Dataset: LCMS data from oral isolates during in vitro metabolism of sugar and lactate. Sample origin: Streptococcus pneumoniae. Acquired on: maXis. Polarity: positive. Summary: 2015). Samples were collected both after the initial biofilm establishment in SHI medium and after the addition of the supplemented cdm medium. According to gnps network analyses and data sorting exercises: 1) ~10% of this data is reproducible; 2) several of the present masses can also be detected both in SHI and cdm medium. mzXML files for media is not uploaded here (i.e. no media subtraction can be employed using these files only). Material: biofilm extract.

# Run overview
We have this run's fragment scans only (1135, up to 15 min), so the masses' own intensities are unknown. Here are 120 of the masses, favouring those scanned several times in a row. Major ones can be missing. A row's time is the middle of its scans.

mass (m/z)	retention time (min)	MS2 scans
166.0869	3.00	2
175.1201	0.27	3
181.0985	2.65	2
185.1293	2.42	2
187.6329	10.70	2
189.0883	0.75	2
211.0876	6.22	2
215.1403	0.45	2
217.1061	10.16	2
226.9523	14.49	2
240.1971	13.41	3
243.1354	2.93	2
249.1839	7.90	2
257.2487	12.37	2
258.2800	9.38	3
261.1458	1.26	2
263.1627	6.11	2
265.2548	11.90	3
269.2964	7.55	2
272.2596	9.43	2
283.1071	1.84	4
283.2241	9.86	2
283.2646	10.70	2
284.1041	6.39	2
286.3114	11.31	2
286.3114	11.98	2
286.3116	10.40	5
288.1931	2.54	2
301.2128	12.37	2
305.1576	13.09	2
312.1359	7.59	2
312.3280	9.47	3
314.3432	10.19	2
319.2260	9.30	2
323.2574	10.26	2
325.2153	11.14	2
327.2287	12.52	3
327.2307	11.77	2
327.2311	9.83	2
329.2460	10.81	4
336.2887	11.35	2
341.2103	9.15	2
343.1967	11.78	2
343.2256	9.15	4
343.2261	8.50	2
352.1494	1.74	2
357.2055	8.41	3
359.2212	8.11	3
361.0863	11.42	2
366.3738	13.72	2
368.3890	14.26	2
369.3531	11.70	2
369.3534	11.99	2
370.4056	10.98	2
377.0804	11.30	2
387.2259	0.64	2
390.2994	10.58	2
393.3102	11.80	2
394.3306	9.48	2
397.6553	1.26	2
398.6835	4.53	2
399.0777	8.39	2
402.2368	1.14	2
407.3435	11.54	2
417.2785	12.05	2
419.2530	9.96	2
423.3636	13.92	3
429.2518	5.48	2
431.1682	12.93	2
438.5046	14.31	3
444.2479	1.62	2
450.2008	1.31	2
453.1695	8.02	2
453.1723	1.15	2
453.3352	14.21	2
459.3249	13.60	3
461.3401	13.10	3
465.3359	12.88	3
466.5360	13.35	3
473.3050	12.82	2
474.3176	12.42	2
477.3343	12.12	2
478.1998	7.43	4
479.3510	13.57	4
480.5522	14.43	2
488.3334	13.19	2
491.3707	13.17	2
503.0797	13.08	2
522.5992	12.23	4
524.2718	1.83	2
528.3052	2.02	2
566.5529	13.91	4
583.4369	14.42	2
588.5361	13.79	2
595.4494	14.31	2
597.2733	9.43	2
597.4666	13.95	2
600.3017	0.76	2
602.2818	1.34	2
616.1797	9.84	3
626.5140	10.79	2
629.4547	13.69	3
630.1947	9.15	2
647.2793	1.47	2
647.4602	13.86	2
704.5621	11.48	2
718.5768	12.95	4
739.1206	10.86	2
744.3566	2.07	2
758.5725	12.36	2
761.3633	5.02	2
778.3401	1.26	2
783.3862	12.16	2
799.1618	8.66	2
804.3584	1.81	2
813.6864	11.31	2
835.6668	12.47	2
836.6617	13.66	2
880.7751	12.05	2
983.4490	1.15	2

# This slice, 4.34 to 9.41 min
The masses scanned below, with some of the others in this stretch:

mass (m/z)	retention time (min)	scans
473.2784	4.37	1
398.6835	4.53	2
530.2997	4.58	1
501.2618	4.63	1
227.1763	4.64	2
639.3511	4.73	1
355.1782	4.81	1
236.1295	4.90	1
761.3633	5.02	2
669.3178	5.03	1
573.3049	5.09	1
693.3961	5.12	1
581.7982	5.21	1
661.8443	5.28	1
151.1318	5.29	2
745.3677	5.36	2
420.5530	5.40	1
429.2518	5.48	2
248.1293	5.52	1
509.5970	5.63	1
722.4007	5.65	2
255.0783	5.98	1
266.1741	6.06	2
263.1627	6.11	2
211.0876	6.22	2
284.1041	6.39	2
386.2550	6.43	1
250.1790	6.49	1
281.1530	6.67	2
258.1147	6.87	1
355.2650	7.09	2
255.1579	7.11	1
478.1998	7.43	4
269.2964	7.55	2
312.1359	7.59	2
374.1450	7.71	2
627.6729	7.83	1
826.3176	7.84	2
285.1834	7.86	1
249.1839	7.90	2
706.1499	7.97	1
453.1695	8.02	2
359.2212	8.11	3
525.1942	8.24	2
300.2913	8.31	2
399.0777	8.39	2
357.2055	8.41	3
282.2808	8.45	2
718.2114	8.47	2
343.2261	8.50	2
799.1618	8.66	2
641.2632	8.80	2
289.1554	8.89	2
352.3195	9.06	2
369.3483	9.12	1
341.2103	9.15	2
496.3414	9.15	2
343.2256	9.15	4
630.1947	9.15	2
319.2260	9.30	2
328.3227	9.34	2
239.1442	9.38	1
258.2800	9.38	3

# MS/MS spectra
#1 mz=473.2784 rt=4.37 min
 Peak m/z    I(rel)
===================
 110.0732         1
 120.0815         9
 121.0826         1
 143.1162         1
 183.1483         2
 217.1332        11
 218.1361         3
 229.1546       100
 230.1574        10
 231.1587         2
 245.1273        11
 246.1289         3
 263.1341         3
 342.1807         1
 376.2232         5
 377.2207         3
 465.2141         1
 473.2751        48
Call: Likely formula C25H36N4O5 ([M+H]+, ion C25H37N4O5+). Estimated probability 0.99. Likely class: Polypeptides.
Chance of each structure for C25H36N4O5 [M+H]+: CCC(C)C(NC(=O)C1CCCN1C(=O)C(Cc1ccccc1)NC(=O)C1CCCN1)C(=O)O (in silico) (0.19); CC(C)CC(NC(=O)C1CCCN1C(=O)C(Cc1ccccc1)NC(=O)C1CCCN1)C(=O)O (in silico) (0.03); none of these (0.78)
Peaks: 473.2751: precursor; 376.2232: C20H30N3O4+ (loss of C5H7NO); 245.1273: C14H17N2O2+; 229.1546: C11H21N2O3+; 217.1332: C13H17N2O+; 120.0815: C8H10N+

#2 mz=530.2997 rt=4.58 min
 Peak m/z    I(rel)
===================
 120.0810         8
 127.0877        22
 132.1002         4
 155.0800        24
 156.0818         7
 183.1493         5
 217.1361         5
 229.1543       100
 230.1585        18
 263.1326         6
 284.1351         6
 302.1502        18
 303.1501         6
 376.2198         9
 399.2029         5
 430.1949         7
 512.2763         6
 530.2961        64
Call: Likely formula C27H39N5O6 ([M+H]+, ion C27H40N5O6+). Estimated probability 0.94. Likely class: Polypeptides.
Chance of each structure for C27H39N5O6 [M+H]+: CCC(C)C(NC(=O)C1CCCN1C(=O)C(Cc1ccccc1)NC(=O)C1CCCN1C(=O)CN)C(=O)O (0.49); CC(C)CC(NC(=O)C1CCCN1C(=O)C(Cc1ccccc1)NC(=O)C1CCCN1C(=O)CN)C(=O)O (0.21); none of these (0.30)
Peaks: 530.2961: precursor; 430.1949: C22H28N3O6+; 302.1502: C16H20N3O3+; 284.1351: C11H18N5O4+; 263.1326: C9H19N4O5+; 229.1543: C11H21N2O3+; 183.1493: C10H19N2O+; 155.0800: C7H11N2O2+; 127.0877: C6H11N2O+; 120.0810: C8H10N+

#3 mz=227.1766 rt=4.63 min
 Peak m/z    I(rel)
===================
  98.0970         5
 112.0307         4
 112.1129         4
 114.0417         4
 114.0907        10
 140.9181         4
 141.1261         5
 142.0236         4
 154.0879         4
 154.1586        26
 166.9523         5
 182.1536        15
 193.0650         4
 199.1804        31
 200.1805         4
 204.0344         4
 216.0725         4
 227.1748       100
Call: Best ion formula, uncertain: C12H23N2O2+. Estimated probability 0.58. Likely class: Carboxylic acids and derivatives.
Chance of each structure for C12H22N2O2 [M+H]+: Cyclo(L-leucyl-leucyl), CC(C)CC1NC(=O)C(CC(C)C)NC1=O (0.29); Cyclo-(Leu-Ile), CCC(C)C1N=C(O)C(CC(C)C)N=C1O (0.07); cyclo(L-isoleucyl-isoleucyl), CCC(C)C1NC(=O)C(C(C)CC)NC1=O (0.03); none of these (0.61)
Peaks: 227.1748: precursor; 199.1804: C11H23N2O+ (loss of CO); 182.1536: C11H20NO+ (loss of CH3NO); 154.1586: C10H20N+ (loss of C2H3NO2); 141.1261: C9H17O+ (loss of C3H6N2O); 114.0907: C6H12NO+; 112.1129: C7H14N+; 98.0970: C6H12N+

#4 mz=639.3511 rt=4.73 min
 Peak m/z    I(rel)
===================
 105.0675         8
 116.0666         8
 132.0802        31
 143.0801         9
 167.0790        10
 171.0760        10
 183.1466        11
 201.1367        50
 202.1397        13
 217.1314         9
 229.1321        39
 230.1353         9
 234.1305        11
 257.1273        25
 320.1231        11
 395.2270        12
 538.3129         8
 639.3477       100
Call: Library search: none. No confident formula.

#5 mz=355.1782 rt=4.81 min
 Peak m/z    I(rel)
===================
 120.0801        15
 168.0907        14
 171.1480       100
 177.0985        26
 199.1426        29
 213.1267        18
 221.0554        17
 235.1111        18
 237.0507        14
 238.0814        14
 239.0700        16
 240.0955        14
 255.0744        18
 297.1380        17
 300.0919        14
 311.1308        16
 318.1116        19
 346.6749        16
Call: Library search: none. Formula candidates: C19H23N4O3+ 0.16.

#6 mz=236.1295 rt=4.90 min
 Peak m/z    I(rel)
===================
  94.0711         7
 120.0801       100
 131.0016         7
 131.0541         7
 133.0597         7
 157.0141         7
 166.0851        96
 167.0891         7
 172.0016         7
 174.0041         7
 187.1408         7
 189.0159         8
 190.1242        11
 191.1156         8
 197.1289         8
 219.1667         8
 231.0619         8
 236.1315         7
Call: Likely formula C13H17NO3 ([M+H]+, ion C13H18NO3+). Estimated probability 0.93. Likely class: Carboxylic acids and derivatives.
Chance of each structure for C13H17NO3 [M+H]+: Phe-C4:0, CCCC(=O)NC(Cc1ccccc1)C(=O)O (0.10); 2-(2-methylpropanoylamino)-3-phenylpropanoic acid, CC(C)C(=O)NC(Cc1ccccc1)C(=O)O (0.08); none of these (0.82)
Peaks: 190.1242: C12H16NO+ (loss of CH2O2); 166.0851: C9H12NO2+ (loss of C4H6O); 120.0801: C8H10N+

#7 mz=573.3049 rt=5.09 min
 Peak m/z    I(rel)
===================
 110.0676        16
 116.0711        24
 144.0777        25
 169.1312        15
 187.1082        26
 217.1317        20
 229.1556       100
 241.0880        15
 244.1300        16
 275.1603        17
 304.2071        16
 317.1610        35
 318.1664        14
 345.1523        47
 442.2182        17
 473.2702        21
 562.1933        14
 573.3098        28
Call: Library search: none. No confident formula. By mass alone: 116.0711 C5H10NO2+.

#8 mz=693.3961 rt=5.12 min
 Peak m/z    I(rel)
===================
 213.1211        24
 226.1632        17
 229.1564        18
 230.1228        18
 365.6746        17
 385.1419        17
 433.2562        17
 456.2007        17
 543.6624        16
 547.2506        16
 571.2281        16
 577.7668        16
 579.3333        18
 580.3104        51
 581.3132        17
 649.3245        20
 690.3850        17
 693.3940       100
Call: Likely formula C35H54N6O7 ([M+Na]+, ion C35H54N6NaO7+). Estimated probability 0.84. Likely class: Polypeptides. This ion alone may not settle the call.
Peaks: 693.3940: precursor; 649.3245: C32H46N6NaO7+ (loss of C3H8); 547.2506: C28H36N4NaO6+

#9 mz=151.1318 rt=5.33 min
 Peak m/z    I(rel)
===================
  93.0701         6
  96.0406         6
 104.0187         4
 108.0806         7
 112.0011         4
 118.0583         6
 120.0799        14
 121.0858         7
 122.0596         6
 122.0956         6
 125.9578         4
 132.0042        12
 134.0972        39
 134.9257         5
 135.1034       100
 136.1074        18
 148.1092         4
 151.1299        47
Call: Best ion formula, uncertain: C10H16N+. The selected precursor is its M+1 isotope peak. Estimated probability 0.85.

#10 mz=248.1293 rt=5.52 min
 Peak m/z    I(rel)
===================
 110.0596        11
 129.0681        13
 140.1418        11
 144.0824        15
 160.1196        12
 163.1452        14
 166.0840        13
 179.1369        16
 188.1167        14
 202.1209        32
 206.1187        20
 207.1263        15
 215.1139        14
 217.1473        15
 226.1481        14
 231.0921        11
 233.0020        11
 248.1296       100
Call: Best ion formula, uncertain: C14H18NO3+.

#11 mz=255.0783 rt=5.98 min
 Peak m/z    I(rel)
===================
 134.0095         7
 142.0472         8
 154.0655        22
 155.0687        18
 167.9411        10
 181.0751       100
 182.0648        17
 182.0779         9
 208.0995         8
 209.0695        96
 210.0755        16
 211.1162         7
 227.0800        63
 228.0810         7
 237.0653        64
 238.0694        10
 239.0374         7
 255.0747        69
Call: Likely formula C14H10N2O3 ([M+H]+, ion C14H11N2O3+). Estimated probability 0.93.
Chance of each structure for C14H10N2O3 [M+H]+: 9H-Pyrido(3,4-b)indole-3-carboxylic acid, 1-acetyl-, CC(=O)c1nc(C(=O)O)cc2c1[nH]c1ccccc12 (0.09); O=C(O)c1cc2c([nH]c3ccccc32)c(C=CO)n1 (in silico) (0.08); none of these (0.83)
Peaks: 255.0747: precursor; 237.0653: C14H9N2O2+ (loss of H2O); 227.0800: C13H11N2O2+ (loss of CO); 209.0695: C13H9N2O+ (loss of CH2O2); 181.0751: C12H9N2+ (loss of C2H2O3); 154.0655: C11H8N+

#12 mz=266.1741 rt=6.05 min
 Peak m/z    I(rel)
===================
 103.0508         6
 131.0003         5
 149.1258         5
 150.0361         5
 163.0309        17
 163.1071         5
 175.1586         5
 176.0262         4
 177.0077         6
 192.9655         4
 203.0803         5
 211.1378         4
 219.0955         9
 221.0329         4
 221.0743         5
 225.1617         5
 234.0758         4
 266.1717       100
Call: The ion is C13H25NNaO3+. This ion alone may not settle the call.

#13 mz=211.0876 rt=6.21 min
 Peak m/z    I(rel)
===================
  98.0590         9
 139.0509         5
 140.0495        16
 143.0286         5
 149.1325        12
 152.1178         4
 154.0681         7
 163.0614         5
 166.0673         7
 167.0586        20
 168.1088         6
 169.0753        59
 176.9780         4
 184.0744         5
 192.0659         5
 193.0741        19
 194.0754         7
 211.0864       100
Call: Likely 1-acetyl beta carboline, CC(=O)c1nccc2c1[nH]c1ccccc12 or a close isomer (C13H10N2O, [M+H]+). Estimated probability 0.74.
Chance of each structure for C13H10N2O [M+H]+: 1-acetyl beta carboline, CC(=O)c1nccc2c1[nH]c1ccccc12 (0.43); none of these (0.57)
Peaks: 211.0864: precursor; 193.0741: C13H9N2+ (loss of H2O); 169.0753: C11H9N2+ (loss of C2H2O); 167.0586: C11H7N2+ (loss of C2H4O); 140.0495: C10H6N+ (loss of C3H5NO)

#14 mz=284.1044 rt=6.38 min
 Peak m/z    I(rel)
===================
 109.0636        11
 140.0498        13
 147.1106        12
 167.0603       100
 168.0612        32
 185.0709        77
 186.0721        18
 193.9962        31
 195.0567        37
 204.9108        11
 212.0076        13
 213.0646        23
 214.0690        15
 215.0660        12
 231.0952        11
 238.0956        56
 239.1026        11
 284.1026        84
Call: Likely formula C15H13N3O3 ([M+H]+, ion C15H14N3O3+). Estimated probability 0.74. Likely class: Indoles and derivatives.
Chance of each structure for C15H13N3O3 [M+H]+: 2-(9H-pyrido[3,4-b]indole-3-carbonylamino)propanoic acid, CC(NC(=O)c1cc2c(cn1)[nH]c1ccccc12)C(=O)O (0.45); methyl 2-(9H-pyrido[3,4-b]indole-3-carbonylamino)acetate, COC(=O)CNC(=O)c1cc2c(cn1)[nH]c1ccccc12 (0.07); none of these (0.48)
Peaks: 284.1026: precursor; 238.0956: C14H12N3O+ (loss of CH2O2); 213.0646: C12H9N2O2+ (loss of C3H5NO); 195.0567: C12H7N2O+ (loss of C3H7NO2); 185.0709: C11H9N2O+ (loss of C4H5NO2); 167.0603: C11H7N2+; 140.0498: C10H6N+; 109.0636: C7H9O+

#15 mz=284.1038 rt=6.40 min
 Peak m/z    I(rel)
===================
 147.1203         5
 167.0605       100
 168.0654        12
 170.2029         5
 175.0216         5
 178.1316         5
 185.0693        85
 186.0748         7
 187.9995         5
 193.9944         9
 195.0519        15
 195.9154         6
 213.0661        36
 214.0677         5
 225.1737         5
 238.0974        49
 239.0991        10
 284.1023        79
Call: Likely formula C15H13N3O3 ([M+H]+, ion C15H14N3O3+). Estimated probability 0.96. Likely class: Indoles and derivatives.
Chance of each structure for C15H13N3O3 [M+H]+: 2-(9H-pyrido[3,4-b]indole-3-carbonylamino)propanoic acid, CC(NC(=O)c1cc2c(cn1)[nH]c1ccccc12)C(=O)O (0.51); CC(NC(=O)c1nccc2c1[nH]c1ccccc12)C(=O)O (in silico) (0.08); none of these (0.41)
Peaks: 284.1023: precursor; 238.0974: C14H12N3O+ (loss of CH2O2); 213.0661: C12H9N2O2+ (loss of C3H5NO); 185.0693: C11H9N2O+ (loss of C4H5NO2); 167.0605: C11H7N2+

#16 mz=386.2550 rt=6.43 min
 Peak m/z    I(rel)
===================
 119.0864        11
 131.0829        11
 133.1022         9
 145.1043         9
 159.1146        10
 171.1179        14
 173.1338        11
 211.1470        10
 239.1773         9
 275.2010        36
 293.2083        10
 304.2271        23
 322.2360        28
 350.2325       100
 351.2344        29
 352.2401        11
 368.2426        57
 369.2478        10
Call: Likely formula C20H35NO6 ([M+H]+, ion C20H36NO6+). Estimated probability 0.95.
Peaks: 368.2426: C20H34NO5+ (loss of H2O); 350.2325: C20H32NO4+ (loss of 2 H2O); 322.2360: C19H32NO3+ (loss of CH2O2 + H2O); 304.2271: C19H30NO2+; 293.2083: C18H29O3+ (loss of C2H7NO3); 275.2010: C18H27O2+; 239.1773: C18H23+; 211.1470: C16H19+; 173.1338: C13H17+; 171.1179: C13H15+; 159.1146: C12H15+; 133.1022: C10H13+; 119.0864: C9H11+

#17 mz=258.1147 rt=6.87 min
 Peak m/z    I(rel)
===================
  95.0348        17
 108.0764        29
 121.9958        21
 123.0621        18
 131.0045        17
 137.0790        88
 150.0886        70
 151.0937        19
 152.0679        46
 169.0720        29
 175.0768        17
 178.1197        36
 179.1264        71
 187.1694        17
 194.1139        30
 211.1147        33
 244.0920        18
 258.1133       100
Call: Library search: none. No confident formula.

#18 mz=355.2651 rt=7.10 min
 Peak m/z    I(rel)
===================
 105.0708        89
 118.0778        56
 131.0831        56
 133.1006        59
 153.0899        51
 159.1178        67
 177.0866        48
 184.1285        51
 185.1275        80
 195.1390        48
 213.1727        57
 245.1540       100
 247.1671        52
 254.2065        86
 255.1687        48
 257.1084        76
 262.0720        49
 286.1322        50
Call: Best ion formula, uncertain: C24H35O2+.

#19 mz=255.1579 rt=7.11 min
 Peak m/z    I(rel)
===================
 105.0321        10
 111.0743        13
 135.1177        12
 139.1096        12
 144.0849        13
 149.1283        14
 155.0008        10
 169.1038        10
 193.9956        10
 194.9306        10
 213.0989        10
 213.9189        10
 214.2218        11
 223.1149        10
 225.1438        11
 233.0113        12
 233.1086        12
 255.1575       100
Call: Best ion formula, uncertain: C14H23O4+. The call may need more than this one scan.

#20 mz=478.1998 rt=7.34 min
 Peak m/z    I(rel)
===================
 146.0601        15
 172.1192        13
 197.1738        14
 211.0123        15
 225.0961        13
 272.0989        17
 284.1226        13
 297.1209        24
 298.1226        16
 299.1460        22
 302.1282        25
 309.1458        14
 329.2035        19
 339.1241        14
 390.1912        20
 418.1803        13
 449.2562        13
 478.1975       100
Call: Best ion formula, uncertain: C26H28N3O6+. A better scan would help confirm this. Estimated probability 0.74.
Peaks: 478.1975: precursor; 339.1241: C20H19O5+; 329.2035: C23H25N2+; 302.1282: C19H16N3O+; 298.1226: C21H16NO+; 297.1209: C17H17N2O3+; 284.1226: C12H18N3O5+; 146.0601: C9H8NO+

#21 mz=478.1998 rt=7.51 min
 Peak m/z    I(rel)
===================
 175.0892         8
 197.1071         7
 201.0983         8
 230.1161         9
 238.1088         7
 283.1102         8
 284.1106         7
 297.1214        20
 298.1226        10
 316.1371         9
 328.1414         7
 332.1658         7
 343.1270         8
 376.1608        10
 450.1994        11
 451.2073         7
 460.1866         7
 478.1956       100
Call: Best ion formula, uncertain: C26H28N3O6+. A better scan would help confirm this. Estimated probability 0.66.
Peaks: 478.1956: precursor; 460.1866: C26H26N3O5+ (loss of H2O); 450.1994: C25H28N3O5+ (loss of CO); 343.1270: C18H19N2O5+; 332.1658: C22H22NO2+; 328.1414: C21H18N3O+; 297.1214: C17H17N2O3+; 284.1106: C13H18NO6+; 238.1088: C12H16NO4+; 230.1161: C14H16NO2+; 197.1071: C13H13N2+

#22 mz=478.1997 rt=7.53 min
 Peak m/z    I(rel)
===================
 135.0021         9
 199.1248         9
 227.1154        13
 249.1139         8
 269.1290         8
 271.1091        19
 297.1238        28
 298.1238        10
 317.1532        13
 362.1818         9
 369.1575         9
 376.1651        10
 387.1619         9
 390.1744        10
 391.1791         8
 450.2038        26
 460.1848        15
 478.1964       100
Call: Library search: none. No confident formula. Mass differences fit H2O to 460.1848, CO to 450.2038.

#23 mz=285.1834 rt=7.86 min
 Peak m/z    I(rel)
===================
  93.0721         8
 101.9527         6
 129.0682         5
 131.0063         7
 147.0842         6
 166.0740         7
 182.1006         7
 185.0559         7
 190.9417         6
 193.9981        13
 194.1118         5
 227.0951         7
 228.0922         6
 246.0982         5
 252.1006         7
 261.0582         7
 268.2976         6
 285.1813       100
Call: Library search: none. No confident formula.

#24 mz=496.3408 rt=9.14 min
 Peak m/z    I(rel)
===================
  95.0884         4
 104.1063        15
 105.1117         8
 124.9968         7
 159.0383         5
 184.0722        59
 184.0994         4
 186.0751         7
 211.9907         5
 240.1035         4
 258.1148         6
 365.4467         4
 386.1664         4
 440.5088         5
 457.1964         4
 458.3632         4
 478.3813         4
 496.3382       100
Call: lysophosphatidylcholine; LPC 16:0; C24H50NO7P; [M+H]+. The spectrum gives chain length, not branching or attachment site.
Peaks: 496.3382: precursor; 184.0722: C5H15NO4P+; 104.1063: C5H14NO+

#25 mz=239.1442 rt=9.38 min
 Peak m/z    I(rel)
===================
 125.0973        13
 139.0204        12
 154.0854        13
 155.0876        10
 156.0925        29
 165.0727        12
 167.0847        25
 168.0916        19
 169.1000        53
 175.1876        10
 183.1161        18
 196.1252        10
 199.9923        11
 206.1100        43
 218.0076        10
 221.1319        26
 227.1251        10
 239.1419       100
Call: The ion is C17H19O+. Estimated probability 0.93.
Peaks: 239.1419: precursor; 221.1319: C17H17+ (loss of H2O); 183.1161: C14H15+ (loss of C3H4O); 169.1000: C13H13+ (loss of C4H6O); 167.0847: C13H11+ (loss of C4H8O); 125.0973: C8H13O+

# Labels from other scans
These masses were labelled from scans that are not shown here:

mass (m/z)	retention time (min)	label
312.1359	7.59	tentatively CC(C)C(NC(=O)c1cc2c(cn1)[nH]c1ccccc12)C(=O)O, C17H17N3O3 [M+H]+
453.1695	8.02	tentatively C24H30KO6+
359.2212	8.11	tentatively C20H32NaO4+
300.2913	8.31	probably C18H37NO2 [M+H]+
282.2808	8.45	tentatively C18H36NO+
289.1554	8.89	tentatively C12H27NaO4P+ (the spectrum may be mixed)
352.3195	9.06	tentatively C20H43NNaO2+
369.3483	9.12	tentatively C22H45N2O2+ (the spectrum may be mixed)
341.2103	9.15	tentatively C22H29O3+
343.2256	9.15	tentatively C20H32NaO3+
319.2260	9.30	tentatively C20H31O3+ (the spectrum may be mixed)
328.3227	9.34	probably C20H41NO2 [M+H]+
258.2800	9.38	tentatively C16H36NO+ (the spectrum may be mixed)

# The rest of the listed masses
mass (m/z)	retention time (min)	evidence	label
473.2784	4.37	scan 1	probably C25H36N4O5 [M+H]+
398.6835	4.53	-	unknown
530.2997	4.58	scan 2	probably C27H39N5O6 [M+H]+
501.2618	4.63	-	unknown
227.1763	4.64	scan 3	tentatively C12H23N2O2+
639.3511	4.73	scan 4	unknown
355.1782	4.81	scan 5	unknown
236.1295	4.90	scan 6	probably C13H17NO3 [M+H]+
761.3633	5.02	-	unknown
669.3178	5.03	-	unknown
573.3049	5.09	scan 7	unknown
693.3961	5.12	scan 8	probably C35H54N6O7 [M+Na]+
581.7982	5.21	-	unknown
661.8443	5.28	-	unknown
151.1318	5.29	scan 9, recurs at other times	perhaps an isotope peak of C10H16N+ (perhaps background, or a peak's tail)
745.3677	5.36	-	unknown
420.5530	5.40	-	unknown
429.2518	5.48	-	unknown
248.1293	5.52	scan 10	tentatively C14H18NO3+
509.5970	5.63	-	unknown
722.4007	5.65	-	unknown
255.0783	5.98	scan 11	probably C14H10N2O3 [M+H]+
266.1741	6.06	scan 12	probably C13H25NNaO3+
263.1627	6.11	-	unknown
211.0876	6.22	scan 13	likely 1-acetyl beta carboline or an isomer, C13H10N2O [M+H]+
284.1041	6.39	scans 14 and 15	probably C15H13N3O3 [M+H]+
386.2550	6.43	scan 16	probably C20H35NO6 [M+H]+
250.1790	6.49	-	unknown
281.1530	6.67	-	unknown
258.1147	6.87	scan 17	unknown
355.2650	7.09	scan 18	tentatively C24H35O2+
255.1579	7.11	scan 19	tentatively C14H23O4+
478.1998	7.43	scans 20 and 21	tentatively C26H28N3O6+
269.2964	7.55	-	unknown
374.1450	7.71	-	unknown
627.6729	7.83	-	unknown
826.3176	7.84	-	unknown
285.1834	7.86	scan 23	unknown
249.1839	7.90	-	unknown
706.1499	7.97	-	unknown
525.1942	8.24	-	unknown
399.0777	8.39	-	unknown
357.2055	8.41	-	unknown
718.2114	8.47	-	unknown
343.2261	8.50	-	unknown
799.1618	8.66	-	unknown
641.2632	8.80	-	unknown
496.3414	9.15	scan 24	LPC 16:0, C24H50NO7P [M+H]+
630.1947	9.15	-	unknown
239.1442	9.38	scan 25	C17H19O+